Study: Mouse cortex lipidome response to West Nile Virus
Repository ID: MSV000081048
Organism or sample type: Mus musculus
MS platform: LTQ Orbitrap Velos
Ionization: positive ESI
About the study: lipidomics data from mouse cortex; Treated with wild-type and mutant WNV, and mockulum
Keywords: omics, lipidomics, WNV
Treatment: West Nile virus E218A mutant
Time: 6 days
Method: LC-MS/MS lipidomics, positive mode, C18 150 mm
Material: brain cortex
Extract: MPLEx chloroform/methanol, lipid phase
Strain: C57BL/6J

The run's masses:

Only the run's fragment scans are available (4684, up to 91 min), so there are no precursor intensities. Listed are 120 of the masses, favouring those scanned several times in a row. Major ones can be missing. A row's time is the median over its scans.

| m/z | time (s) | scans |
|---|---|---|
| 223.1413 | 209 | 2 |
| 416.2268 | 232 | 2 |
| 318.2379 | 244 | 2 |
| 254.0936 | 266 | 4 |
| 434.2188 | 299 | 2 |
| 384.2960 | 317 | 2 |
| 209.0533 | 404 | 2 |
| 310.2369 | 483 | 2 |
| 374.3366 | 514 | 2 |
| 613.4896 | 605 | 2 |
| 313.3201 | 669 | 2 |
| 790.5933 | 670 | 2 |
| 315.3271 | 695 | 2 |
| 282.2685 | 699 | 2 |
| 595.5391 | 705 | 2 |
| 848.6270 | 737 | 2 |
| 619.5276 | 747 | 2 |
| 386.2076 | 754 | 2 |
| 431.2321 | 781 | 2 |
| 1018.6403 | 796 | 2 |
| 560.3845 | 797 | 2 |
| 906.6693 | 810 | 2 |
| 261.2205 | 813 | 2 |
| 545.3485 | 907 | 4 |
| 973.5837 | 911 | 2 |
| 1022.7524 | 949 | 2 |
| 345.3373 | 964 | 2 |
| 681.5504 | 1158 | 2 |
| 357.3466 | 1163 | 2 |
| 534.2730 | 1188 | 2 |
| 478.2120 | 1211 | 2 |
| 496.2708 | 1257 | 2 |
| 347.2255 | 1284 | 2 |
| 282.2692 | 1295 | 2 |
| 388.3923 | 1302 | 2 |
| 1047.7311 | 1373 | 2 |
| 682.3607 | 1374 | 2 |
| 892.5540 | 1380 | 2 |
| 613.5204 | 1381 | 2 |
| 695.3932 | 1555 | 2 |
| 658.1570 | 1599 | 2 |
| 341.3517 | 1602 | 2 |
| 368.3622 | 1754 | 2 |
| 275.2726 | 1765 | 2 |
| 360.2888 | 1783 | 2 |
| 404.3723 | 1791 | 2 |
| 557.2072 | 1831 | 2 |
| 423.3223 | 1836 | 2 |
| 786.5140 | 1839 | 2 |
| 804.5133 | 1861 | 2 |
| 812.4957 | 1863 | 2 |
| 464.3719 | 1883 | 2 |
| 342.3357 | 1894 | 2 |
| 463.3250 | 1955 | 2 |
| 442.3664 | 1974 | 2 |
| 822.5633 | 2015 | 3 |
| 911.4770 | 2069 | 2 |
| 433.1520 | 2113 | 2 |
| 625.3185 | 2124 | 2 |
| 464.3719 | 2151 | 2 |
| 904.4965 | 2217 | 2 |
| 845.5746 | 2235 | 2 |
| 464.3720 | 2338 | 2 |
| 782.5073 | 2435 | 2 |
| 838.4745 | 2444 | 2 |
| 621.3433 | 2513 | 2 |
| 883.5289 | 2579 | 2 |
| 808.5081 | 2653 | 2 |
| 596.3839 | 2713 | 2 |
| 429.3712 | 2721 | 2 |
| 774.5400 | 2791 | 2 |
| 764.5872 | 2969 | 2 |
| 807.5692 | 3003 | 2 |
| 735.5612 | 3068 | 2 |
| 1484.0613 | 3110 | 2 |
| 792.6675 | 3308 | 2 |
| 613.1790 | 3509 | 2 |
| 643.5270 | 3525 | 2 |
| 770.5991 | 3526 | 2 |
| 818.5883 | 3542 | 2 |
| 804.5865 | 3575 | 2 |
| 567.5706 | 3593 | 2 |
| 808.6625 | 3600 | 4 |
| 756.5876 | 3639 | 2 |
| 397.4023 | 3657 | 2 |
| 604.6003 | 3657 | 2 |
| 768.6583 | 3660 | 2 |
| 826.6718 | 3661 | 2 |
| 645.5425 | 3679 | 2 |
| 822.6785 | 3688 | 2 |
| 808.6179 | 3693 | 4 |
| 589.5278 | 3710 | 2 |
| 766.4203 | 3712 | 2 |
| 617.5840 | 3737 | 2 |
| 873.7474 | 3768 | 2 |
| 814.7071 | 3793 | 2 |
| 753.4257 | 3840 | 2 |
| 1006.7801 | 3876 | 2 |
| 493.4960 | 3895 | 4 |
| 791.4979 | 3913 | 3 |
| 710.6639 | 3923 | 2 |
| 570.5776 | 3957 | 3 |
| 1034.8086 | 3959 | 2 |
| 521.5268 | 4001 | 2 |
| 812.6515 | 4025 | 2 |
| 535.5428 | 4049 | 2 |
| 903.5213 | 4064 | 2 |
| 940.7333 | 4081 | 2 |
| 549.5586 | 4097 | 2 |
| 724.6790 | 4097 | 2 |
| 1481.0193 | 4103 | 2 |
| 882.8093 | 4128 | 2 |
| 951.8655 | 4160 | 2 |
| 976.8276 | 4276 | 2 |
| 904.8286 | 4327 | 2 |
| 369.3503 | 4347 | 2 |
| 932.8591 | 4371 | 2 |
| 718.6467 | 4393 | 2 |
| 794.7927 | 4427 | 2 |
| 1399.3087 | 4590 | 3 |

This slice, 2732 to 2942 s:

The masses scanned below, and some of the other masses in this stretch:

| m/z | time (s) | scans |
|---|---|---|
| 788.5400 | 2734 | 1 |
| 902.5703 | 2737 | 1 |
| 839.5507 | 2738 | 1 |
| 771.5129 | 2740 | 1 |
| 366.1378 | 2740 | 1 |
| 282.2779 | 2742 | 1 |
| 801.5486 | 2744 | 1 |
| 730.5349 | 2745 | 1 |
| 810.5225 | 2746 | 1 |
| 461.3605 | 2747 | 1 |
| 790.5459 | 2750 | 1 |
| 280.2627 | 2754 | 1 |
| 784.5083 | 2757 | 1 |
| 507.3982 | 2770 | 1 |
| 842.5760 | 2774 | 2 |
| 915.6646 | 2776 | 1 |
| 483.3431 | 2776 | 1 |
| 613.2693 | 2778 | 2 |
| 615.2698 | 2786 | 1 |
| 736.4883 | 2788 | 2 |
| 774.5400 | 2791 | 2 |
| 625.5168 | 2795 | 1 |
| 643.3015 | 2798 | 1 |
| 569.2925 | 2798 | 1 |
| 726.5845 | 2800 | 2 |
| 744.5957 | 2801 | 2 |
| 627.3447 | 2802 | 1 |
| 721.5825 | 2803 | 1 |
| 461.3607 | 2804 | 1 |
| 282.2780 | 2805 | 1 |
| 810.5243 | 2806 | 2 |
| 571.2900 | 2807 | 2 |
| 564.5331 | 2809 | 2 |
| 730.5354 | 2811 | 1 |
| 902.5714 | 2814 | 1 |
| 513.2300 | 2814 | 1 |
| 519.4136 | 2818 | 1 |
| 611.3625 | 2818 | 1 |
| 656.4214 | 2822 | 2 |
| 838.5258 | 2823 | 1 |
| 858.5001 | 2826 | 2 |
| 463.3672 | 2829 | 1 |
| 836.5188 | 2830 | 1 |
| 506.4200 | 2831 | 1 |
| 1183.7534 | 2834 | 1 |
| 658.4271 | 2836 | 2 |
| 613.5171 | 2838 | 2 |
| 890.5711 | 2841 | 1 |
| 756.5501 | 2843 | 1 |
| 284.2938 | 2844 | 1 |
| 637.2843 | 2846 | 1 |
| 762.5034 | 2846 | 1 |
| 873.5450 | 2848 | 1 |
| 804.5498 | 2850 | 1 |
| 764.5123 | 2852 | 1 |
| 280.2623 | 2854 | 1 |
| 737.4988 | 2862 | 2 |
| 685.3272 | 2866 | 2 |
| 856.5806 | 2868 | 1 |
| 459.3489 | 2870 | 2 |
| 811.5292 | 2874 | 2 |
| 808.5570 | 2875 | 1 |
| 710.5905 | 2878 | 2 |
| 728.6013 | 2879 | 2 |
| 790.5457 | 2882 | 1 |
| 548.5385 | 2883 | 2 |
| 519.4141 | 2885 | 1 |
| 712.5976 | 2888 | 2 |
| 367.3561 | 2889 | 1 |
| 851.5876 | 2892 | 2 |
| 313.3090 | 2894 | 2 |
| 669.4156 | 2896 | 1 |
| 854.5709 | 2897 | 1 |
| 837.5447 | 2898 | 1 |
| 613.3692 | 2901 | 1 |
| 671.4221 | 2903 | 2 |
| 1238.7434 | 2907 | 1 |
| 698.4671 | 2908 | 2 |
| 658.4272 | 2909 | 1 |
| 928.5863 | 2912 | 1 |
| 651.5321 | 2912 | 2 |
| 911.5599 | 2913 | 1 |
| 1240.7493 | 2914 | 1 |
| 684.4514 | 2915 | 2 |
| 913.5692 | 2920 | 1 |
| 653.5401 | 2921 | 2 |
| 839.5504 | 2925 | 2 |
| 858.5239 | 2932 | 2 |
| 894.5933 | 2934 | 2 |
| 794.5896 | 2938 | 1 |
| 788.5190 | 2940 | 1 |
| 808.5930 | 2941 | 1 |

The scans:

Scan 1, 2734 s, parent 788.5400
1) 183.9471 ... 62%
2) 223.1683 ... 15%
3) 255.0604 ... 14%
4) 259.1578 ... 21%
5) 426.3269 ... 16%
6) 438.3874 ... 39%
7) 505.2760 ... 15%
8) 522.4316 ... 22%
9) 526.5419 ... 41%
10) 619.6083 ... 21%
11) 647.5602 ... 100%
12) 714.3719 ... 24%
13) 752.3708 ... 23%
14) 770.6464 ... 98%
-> Ion formula probably C42H79NO10P+. A better scan would help confirm this.

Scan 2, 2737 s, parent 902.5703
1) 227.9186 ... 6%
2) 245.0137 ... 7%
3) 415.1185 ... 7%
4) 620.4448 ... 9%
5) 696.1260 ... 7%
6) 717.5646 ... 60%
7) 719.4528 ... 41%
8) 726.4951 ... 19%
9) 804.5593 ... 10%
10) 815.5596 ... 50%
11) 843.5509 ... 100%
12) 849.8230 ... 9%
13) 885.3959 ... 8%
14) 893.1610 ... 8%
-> Ion formula probably C47H85NO13P+. A better scan would help confirm this.

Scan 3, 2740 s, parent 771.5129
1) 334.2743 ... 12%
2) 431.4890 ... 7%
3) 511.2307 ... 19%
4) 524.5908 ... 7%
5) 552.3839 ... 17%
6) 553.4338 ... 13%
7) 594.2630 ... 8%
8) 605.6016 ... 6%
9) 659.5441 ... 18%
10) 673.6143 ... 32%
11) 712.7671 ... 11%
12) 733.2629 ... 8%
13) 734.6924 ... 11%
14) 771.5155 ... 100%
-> Ion formula probably C42H76O10P+. Another ion of the same compound would help confirm this.

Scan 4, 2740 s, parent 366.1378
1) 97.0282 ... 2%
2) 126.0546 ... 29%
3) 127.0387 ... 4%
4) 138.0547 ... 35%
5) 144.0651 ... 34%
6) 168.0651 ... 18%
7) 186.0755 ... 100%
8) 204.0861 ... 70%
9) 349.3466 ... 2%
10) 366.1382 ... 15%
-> Ion formula C14H24NO10+; adduct and structure open. Likely class: Organooxygen compounds.
Peak assignments: 126.0546 C6H8NO2+; 138.0547 C7H8NO2+; 144.0651 C6H10NO3+; 168.0651 C8H10NO3+; 186.0755 C8H12NO4+; 204.0861 C8H14NO5+; 366.1382 C14H24NO10+ precursor

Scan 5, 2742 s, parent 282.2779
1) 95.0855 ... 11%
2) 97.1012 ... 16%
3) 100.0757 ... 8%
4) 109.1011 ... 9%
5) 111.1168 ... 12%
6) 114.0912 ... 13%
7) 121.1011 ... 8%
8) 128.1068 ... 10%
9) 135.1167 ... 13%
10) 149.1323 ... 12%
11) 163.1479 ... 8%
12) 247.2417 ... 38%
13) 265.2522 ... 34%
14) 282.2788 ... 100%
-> Tentatively the lipid FA 18:1 amide (C18H35NO, [M+H]+).
Peak assignments: 95.0855 C7H11+; 97.1012 C7H13+; 100.0757 C5H10NO+; 109.1011 C8H13+; 111.1168 C8H15+; 114.0912 C6H12NO+; 121.1011 C9H13+; 128.1068 C7H14NO+; 135.1167 C10H15+; 149.1323 C11H17+; 247.2417 C18H31+; 265.2522 C18H33O+; 282.2788 C18H36NO+ precursor

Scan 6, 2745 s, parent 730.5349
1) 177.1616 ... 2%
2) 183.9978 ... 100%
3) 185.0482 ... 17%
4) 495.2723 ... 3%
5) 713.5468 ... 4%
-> Ion formula probably C40H77NO8P+. A better scan would help confirm this. Some main peaks are unassigned, so the spectrum may be mixed.

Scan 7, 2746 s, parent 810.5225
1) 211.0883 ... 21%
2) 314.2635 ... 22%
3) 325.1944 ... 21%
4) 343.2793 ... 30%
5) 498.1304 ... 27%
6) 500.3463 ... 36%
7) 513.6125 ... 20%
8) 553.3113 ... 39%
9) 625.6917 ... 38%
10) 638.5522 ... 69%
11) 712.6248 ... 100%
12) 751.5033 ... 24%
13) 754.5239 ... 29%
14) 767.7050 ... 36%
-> Ion formula C44H77NO10P+; adduct and structure open. A better scan would help confirm this.

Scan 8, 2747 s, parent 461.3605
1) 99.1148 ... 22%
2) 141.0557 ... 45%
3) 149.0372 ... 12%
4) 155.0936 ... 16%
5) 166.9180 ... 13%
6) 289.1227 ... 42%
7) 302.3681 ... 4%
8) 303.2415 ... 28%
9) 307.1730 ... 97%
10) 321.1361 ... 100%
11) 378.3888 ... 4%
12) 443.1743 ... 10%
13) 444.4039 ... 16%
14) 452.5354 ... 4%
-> Ion formula probably C29H49O4+. A better scan would help confirm this. Some main peaks are unassigned, so the spectrum may be mixed.

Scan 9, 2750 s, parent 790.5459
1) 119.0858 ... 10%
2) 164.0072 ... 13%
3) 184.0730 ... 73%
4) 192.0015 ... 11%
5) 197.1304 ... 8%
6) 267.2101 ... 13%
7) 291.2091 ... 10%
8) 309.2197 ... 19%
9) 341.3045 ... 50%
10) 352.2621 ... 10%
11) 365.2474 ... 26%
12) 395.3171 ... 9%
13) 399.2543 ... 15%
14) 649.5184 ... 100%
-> By mass alone: 119.0858 C9H11+.

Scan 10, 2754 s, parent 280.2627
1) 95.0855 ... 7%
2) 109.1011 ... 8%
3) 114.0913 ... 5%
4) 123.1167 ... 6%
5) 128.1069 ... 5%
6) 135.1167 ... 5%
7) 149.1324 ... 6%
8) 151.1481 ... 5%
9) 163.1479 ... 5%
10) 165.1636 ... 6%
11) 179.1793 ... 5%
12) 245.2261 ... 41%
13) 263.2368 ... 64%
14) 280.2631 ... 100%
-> Ion formula C18H34NO+; adduct and structure open. Likely class: Fatty Acyls.
Peak assignments: 95.0855 C7H11+; 109.1011 C8H13+; 114.0913 C6H12NO+; 123.1167 C9H15+; 128.1069 C7H14NO+; 135.1167 C10H15+; 149.1324 C11H17+; 151.1481 C11H19+; 163.1479 C12H19+; 165.1636 C12H21+; 179.1793 C13H23+; 245.2261 C18H29+; 263.2368 C18H31O+; 280.2631 C18H34NO+ precursor

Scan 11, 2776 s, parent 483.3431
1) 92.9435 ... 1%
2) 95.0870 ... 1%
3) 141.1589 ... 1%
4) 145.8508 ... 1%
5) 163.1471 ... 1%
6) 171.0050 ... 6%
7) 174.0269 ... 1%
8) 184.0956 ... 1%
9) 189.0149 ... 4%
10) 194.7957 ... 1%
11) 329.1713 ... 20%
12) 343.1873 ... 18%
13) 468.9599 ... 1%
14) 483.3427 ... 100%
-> C29H48NaO4+; most likely C29H48O4 as [M+Na]+. No structure assigned. Likely class: Benzene and substituted derivatives.
Chance of each structure for C29H48O4 [M+Na]+: 1-O-decyl 2-O-undecyl benzene-1,2-dicarboxylate, CCCCCCCCCCCOC(=O)c1ccccc1C(=O)OCCCCCCCCCC 0.27; 1-O-decyl 2-O-(9-methyldecyl) benzene-1,2-dicarboxylate, CCCCCCCCCCOC(=O)c1ccccc1C(=O)OCCCCCCCCC(C)C 0.10; CC(C)CCCCCCCCOC(=O)c1ccccc1C(=O)OCCCCCCCC(C)C 0.07; 2-O-(8-methylnonyl) 1-O-undecyl benzene-1,2-dicarboxylate, CCCCCCCCCCCOC(=O)c1ccccc1C(=O)OCCCCCCCC(C)C 0.05; other 0.51
Peak assignments: 189.0149 C8H6NaO4+; 329.1713 C18H26NaO4+; 343.1873 C19H28NaO4+; 483.3427 C29H48NaO4+ precursor

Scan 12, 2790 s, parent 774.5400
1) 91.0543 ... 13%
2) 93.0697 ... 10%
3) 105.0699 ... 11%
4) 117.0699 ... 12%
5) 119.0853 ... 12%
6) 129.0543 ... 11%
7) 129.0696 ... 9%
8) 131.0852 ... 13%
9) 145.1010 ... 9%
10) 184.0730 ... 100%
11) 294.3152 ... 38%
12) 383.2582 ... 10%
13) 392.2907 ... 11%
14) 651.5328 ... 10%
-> Ion formula C45H77NO7P+; adduct and structure open. Likely class: Glycerophospholipids.
Peak assignments: 91.0543 C7H7+; 93.0697 C7H9+; 105.0699 C8H9+; 117.0699 C9H9+; 119.0853 C9H11+; 129.0543 C6H9O3+; 129.0696 C10H9+; 131.0852 C10H11+; 145.1010 C11H13+; 184.0730 C5H15NO4P+; 294.3152 C20H40N+; 383.2582 C25H35O3+; 392.2907 C20H43NO4P+; 651.5328 C43H71O4+

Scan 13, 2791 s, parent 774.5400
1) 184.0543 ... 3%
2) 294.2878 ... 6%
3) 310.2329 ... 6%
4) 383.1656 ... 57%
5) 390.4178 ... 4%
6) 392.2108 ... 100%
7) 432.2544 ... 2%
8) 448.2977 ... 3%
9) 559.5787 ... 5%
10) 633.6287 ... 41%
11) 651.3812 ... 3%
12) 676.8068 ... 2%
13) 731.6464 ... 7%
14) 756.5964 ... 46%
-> Ion formula C45H77NO7P+; adduct and structure open. Likely class: Glycerophospholipids. A better scan would help confirm this.
Peak assignments: 383.1656 C26H23O3+; 392.2108 C22H33O4P+•

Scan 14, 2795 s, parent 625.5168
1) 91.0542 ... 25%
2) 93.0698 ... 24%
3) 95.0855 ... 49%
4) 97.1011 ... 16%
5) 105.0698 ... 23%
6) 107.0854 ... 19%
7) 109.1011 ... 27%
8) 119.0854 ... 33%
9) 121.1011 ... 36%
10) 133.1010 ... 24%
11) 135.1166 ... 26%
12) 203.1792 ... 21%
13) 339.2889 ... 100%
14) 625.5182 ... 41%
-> C41H69O4+; most likely C41H70O5 as [M+H-H2O]+. No structure assigned. Likely class: Glycerolipids.
Peak assignments: 91.0542 C7H7+; 93.0698 C7H9+; 95.0855 C7H11+; 97.1011 C7H13+; 105.0698 C8H9+; 107.0854 C8H11+; 109.1011 C8H13+; 119.0854 C9H11+; 121.1011 C9H13+; 133.1010 C10H13+; 135.1166 C10H15+; 203.1792 C15H23+; 339.2889 C21H39O3+; 625.5182 C41H69O4+ precursor

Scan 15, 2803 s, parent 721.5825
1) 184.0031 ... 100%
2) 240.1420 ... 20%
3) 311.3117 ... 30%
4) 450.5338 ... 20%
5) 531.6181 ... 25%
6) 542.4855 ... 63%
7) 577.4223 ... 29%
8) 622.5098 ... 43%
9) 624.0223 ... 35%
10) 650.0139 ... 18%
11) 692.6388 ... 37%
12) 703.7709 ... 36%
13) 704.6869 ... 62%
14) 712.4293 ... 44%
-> Ion formula probably C39H82N2O7P+. A better scan would help confirm this.

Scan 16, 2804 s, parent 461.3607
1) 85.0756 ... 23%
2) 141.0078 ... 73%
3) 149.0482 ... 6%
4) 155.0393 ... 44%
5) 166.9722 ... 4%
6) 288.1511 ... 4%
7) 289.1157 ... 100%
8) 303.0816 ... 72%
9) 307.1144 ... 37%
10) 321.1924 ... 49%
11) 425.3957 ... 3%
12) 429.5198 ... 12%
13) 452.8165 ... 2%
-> Ion formula probably C29H49O4+. Another ion of the same compound would help confirm this. Some main peaks are unassigned, so the spectrum may be mixed.

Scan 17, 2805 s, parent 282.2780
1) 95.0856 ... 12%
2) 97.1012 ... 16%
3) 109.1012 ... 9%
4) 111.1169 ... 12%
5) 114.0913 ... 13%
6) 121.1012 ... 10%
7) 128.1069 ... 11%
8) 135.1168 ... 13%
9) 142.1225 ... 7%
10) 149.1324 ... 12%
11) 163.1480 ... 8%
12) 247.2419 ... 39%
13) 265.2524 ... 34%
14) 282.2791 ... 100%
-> Tentatively the lipid FA 18:1 amide (C18H35NO, [M+H]+).
Peak assignments: 95.0856 C7H11+; 97.1012 C7H13+; 109.1012 C8H13+; 111.1169 C8H15+; 114.0913 C6H12NO+; 121.1012 C9H13+; 128.1069 C7H14NO+; 135.1168 C10H15+; 142.1225 C8H16NO+; 149.1324 C11H17+; 247.2419 C18H31+; 265.2524 C18H33O+; 282.2791 C18H36NO+ precursor

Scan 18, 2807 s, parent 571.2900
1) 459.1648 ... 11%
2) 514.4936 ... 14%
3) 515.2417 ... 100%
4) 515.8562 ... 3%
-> Ion formula probably C27H50NaO7P2+. A better scan would help confirm this.

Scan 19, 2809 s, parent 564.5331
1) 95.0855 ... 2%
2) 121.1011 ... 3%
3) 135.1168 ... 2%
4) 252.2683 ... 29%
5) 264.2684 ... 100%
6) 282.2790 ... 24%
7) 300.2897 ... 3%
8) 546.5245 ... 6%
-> Lipid: Cer 18:1;O2/18:1 (C36H69NO3, [M+H]+).
Peak assignments: 252.2683 C17H34N+; 264.2684 C18H34N+; 282.2790 C18H36NO+; 546.5245 C36H68NO2+

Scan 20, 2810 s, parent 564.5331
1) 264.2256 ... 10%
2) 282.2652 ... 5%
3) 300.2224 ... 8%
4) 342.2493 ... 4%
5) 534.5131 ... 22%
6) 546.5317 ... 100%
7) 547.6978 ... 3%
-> Ion formula probably C36H70NO3+. A better scan would help confirm this. Some main peaks are unassigned, so the spectrum may be mixed.

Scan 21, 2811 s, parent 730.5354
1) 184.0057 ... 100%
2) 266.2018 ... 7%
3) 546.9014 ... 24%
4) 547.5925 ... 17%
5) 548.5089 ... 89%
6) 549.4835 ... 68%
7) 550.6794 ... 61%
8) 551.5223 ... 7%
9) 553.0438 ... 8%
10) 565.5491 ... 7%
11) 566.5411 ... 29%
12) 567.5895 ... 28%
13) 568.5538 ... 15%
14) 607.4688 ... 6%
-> Ion formula probably C40H77NO8P+. A better scan would help confirm this.

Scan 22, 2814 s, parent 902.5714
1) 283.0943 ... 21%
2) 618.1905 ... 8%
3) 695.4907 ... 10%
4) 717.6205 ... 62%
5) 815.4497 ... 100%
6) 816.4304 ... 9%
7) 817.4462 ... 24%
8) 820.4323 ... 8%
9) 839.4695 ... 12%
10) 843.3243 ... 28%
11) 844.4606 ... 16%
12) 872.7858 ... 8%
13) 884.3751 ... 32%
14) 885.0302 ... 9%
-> Ion formula probably C47H85NO13P+. Some main peaks are unassigned, so the spectrum may be mixed.

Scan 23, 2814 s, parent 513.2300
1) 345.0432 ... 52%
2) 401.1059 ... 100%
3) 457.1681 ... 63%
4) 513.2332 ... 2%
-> Precursor loses C4H8 to 457.1681. Candidate ion formulas, none certain: C23H38NaO11+ 0.12.

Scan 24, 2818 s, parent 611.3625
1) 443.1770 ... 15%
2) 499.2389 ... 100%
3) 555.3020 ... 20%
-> Ion formula probably C40H52O3P+. Likely class: Benzene and substituted derivatives.
Chance of each structure for C40H51O3P [M+H]+: CC(C)(C)c1ccc(OP(Oc2ccc(-c3ccccc3)cc2)Oc2ccc(C(C)(C)C)cc2C(C)(C)C)c(C(C)(C)C)c1 (in silico) 0.10; other 0.90
Peak assignments: 443.1770 C28H28O3P+; 499.2389 C32H36O3P+; 555.3020 C36H44O3P+

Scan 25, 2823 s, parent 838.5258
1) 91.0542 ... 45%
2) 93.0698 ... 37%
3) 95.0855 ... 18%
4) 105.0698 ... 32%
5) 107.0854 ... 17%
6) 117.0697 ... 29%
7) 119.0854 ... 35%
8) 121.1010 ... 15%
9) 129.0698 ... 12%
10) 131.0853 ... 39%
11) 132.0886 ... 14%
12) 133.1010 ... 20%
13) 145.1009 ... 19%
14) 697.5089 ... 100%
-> Ion formula probably C49H75NO8P+. What was isolated is the M+2 isotope of that ion.

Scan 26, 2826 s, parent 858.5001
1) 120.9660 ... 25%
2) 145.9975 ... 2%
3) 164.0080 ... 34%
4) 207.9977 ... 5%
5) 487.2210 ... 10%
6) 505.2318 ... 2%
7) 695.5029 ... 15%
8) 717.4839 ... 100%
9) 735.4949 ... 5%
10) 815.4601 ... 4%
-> Probably PE 44:12, C49H74NO8P, as [M+Na]+.
Peak assignments: 164.0080 C2H8NNaO4P+; 207.9977 C3H8NNaO6P+; 487.2210 C25H37NaO6P+; 717.4839 C47H66NaO4+

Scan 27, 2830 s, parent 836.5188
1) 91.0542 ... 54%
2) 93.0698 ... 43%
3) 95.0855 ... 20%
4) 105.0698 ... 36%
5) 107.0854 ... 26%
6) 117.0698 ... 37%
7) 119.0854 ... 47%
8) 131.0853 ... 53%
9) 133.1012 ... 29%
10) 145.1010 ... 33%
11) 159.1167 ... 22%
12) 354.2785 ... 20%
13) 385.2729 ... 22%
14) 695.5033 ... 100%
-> Elutes with scan 26, and the two masses fit one molecule, C49H74NO8P, as [M+Na]+ there and [M+H]+ here. PE 44:12, C49H74NO8P, [M+H]+; phosphatidylethanolamine by its class-specific fragments.
Peak assignments: 91.0542 C7H7+; 93.0698 C7H9+; 95.0855 C7H11+; 105.0698 C8H9+; 107.0854 C8H11+; 117.0698 C9H9+; 119.0854 C9H11+; 131.0853 C10H11+; 133.1012 C10H13+; 145.1010 C11H13+; 159.1167 C12H15+; 354.2785 C24H36NO+; 695.5033 C47H67O4+

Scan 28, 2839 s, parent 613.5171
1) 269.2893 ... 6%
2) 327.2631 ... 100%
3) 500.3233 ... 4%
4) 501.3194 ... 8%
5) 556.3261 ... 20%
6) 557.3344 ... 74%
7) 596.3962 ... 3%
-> Ion formula probably C40H69O4+. A better scan would help confirm this. Some main peaks are unassigned, so the spectrum may be mixed.

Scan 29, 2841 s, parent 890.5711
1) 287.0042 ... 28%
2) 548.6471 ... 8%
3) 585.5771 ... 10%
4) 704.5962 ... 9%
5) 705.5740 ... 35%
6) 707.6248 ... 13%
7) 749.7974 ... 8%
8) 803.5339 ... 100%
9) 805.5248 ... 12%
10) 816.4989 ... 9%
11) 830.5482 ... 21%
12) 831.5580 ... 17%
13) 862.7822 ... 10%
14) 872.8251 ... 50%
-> Ion formula probably C46H85NO13P+. Another ion of the same compound would help confirm this.

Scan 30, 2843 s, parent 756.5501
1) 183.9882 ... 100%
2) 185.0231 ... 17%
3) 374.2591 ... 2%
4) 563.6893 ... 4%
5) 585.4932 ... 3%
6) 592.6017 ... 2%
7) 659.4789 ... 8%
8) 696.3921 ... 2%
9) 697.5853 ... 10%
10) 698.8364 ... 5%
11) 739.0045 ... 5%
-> Ion formula probably C42H79NO8P+.

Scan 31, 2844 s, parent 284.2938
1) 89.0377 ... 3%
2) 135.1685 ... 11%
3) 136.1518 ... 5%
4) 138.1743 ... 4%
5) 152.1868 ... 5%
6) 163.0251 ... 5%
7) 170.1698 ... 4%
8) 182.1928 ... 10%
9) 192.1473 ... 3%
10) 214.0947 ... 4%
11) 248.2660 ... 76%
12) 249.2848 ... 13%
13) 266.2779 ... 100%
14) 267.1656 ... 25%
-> Ion formula probably C18H38NO+. Some main peaks are unassigned, so the spectrum may be mixed.

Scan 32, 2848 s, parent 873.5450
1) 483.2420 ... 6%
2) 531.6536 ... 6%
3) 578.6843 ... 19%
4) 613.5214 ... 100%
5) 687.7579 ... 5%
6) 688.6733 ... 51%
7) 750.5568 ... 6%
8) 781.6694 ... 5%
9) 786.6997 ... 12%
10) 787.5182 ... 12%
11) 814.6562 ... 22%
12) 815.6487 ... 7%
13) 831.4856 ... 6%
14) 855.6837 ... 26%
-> Probably PI 37:4, C46H81O13P, as [M+H]+.

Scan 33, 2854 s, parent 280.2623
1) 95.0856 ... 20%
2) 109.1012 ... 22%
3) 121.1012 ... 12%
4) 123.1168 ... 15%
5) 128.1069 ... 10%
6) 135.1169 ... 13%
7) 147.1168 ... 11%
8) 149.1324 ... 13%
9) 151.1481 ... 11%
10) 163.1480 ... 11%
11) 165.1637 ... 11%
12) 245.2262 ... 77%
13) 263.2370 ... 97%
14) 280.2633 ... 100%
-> Tentatively the lipid FA 18:2 amide (C18H33NO, [M+H]+).
Peak assignments: 95.0856 C7H11+; 109.1012 C8H13+; 121.1012 C9H13+; 123.1168 C9H15+; 128.1069 C7H14NO+; 135.1169 C10H15+; 147.1168 C11H15+; 149.1324 C11H17+; 151.1481 C11H19+; 163.1480 C12H19+; 165.1637 C12H21+; 245.2262 C18H29+; 263.2370 C18H31O+; 280.2633 C18H34NO+ precursor

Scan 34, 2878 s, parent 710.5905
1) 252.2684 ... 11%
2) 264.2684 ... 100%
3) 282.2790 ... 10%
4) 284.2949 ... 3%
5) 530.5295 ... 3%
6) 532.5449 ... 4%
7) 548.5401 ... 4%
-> C42H80NO7+; most likely C42H81NO8 as [M+H-H2O]+. No structure assigned. Likely class: Sphingolipids.
Peak assignments: 252.2684 C17H34N+; 264.2684 C18H34N+; 282.2790 C18H36NO+

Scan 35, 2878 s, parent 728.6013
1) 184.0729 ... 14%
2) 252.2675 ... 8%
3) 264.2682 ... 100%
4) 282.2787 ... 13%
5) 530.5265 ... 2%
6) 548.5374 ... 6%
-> hexosylceramide; HexCer 18:1;O2/18:0; C42H81NO8; [M+H]+.
Peak assignments: 252.2675 C17H34N+; 264.2682 C18H34N+; 282.2787 C18H36NO+; 548.5374 C36H70NO2+

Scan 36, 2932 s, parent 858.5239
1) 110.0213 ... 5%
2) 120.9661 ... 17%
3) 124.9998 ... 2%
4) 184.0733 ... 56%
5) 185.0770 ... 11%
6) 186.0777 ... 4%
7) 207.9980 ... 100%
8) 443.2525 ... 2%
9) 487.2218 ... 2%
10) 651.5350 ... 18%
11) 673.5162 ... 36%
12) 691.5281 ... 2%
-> C46H78NNaO10P+; most likely C46H78NO10P as [M+Na]+. No structure assigned. Likely class: Glycerophospholipids.
Peak assignments: 110.0213 C3H5NNaO2+; 207.9980 C3H8NNaO6P+

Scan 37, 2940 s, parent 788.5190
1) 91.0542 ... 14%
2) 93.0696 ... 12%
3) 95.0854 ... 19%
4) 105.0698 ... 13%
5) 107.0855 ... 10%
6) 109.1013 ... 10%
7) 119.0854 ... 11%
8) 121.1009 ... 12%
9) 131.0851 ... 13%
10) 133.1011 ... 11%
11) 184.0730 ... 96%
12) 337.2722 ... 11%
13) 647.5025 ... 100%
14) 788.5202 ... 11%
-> Ion formula C45H75NO8P+; adduct and structure open. Likely class: Glycerophospholipids.
Peak assignments: 91.0542 C7H7+; 93.0696 C7H9+; 95.0854 C7H11+; 105.0698 C8H9+; 107.0855 C8H11+; 109.1013 C8H13+; 119.0854 C9H11+; 121.1009 C9H13+; 131.0851 C10H11+; 133.1011 C10H13+; 184.0730 C5H15NO4P+; 337.2722 C21H37O3+; 647.5025 C43H67O4+; 788.5202 C45H75NO8P+ precursor

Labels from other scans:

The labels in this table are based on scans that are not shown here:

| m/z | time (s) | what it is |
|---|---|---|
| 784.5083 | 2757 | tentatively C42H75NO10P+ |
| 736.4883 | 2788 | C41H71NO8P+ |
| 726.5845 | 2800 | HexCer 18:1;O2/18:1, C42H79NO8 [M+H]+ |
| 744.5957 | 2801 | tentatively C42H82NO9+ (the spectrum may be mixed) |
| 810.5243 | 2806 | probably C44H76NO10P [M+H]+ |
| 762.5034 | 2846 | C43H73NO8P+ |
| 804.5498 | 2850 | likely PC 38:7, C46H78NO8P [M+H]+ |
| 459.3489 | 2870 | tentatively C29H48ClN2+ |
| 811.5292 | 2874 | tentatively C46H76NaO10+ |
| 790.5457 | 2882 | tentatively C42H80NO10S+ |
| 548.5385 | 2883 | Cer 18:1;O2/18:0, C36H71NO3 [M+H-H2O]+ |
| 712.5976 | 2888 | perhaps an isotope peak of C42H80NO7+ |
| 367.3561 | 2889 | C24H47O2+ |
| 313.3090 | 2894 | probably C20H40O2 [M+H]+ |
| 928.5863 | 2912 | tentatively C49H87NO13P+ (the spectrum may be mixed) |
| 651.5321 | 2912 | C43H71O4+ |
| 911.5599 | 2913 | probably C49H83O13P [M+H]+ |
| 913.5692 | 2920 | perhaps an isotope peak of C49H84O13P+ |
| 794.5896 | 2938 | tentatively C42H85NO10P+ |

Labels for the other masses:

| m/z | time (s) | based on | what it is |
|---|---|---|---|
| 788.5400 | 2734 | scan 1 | tentatively C42H79NO10P+ |
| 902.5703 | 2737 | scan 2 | tentatively C47H85NO13P+ |
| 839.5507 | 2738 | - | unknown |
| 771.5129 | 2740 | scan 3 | tentatively C42H76O10P+ |
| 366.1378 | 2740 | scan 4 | C14H24NO10+ |
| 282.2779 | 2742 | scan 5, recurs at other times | tentatively FA 18:1 amide, C18H35NO [M+H]+, usually a lab contaminant (perhaps background, or a peak's tail) |
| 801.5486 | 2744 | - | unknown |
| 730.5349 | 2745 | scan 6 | tentatively C40H77NO8P+ (the spectrum may be mixed) |
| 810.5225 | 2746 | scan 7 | probably C44H77NO10P+ |
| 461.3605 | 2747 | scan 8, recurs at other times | tentatively C29H49O4+ (the spectrum may be mixed) (perhaps background, or a peak's tail) |
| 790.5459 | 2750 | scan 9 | unknown |
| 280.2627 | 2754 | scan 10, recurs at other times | C18H34NO+ (perhaps background, or a peak's tail) |
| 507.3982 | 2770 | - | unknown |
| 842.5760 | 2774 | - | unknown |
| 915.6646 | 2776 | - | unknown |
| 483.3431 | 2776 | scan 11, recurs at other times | probably C29H48O4 [M+Na]+ (perhaps background, or a peak's tail) |
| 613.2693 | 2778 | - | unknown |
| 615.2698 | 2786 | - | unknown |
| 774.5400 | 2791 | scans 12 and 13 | C45H77NO7P+ |
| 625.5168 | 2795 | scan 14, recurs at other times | probably C41H70O5 [M+H-H2O]+ (perhaps background, or a peak's tail) |
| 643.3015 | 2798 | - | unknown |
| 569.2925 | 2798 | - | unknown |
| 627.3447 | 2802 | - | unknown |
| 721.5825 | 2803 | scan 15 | tentatively C39H82N2O7P+ |
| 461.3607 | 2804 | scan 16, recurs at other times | tentatively C29H49O4+ (the spectrum may be mixed) (perhaps background, or a peak's tail) |
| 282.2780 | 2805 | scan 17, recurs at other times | tentatively FA 18:1 amide, C18H35NO [M+H]+, usually a lab contaminant (perhaps background, or a peak's tail) |
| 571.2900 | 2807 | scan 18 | tentatively C27H50NaO7P2+ |
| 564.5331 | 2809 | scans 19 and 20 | Cer 18:1;O2/18:1, C36H69NO3 [M+H]+ |
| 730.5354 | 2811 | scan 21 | tentatively C40H77NO8P+ |
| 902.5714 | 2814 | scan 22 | tentatively C47H85NO13P+ (the spectrum may be mixed) |
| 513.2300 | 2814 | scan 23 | unknown |
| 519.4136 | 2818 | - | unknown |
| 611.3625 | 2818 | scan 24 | tentatively C40H52O3P+ |
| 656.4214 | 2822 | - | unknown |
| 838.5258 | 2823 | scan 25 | perhaps an isotope peak of C49H75NO8P+ |
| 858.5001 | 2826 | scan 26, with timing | probably [M+Na]+ of the molecule that gives 836.5188 (PE 44:12) |
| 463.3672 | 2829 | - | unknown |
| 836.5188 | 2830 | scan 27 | PE 44:12, C49H74NO8P [M+H]+ |
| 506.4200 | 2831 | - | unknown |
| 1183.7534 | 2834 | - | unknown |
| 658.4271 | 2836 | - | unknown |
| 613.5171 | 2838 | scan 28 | tentatively C40H69O4+ (the spectrum may be mixed) |
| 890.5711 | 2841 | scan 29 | tentatively C46H85NO13P+ |
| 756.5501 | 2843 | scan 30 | tentatively C42H79NO8P+ |
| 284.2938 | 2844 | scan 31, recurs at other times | tentatively C18H38NO+ (the spectrum may be mixed) (perhaps background, or a peak's tail) |
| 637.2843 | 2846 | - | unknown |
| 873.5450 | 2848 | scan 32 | likely PI 37:4, C46H81O13P [M+H]+ |
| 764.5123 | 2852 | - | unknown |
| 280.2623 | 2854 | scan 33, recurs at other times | tentatively FA 18:2 amide, C18H33NO [M+H]+, usually a lab contaminant (perhaps background, or a peak's tail) |
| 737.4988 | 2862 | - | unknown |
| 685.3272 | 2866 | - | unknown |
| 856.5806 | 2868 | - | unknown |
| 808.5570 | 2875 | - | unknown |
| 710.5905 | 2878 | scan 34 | probably C42H81NO8 [M+H-H2O]+ |
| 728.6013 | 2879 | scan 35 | HexCer 18:1;O2/18:0, C42H81NO8 [M+H]+ |
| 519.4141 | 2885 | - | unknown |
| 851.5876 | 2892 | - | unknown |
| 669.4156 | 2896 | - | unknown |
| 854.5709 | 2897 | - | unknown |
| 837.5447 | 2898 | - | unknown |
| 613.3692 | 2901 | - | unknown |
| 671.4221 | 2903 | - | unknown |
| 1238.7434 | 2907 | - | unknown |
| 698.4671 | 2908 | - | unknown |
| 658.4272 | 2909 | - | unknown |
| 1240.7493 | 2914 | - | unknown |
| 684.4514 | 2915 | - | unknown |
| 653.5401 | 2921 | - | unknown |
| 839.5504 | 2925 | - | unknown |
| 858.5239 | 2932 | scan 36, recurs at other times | probably C46H78NO10P [M+Na]+ (perhaps background, or a peak's tail) |
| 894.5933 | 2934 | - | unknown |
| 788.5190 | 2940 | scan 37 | C45H75NO8P+ |
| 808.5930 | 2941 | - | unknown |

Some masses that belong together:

- At 2830 s, 2 masses probably come from one molecule, PE 44:12 (C49H74NO8P): 836.5188 [M+H]+ and 858.5001 [M+Na]+.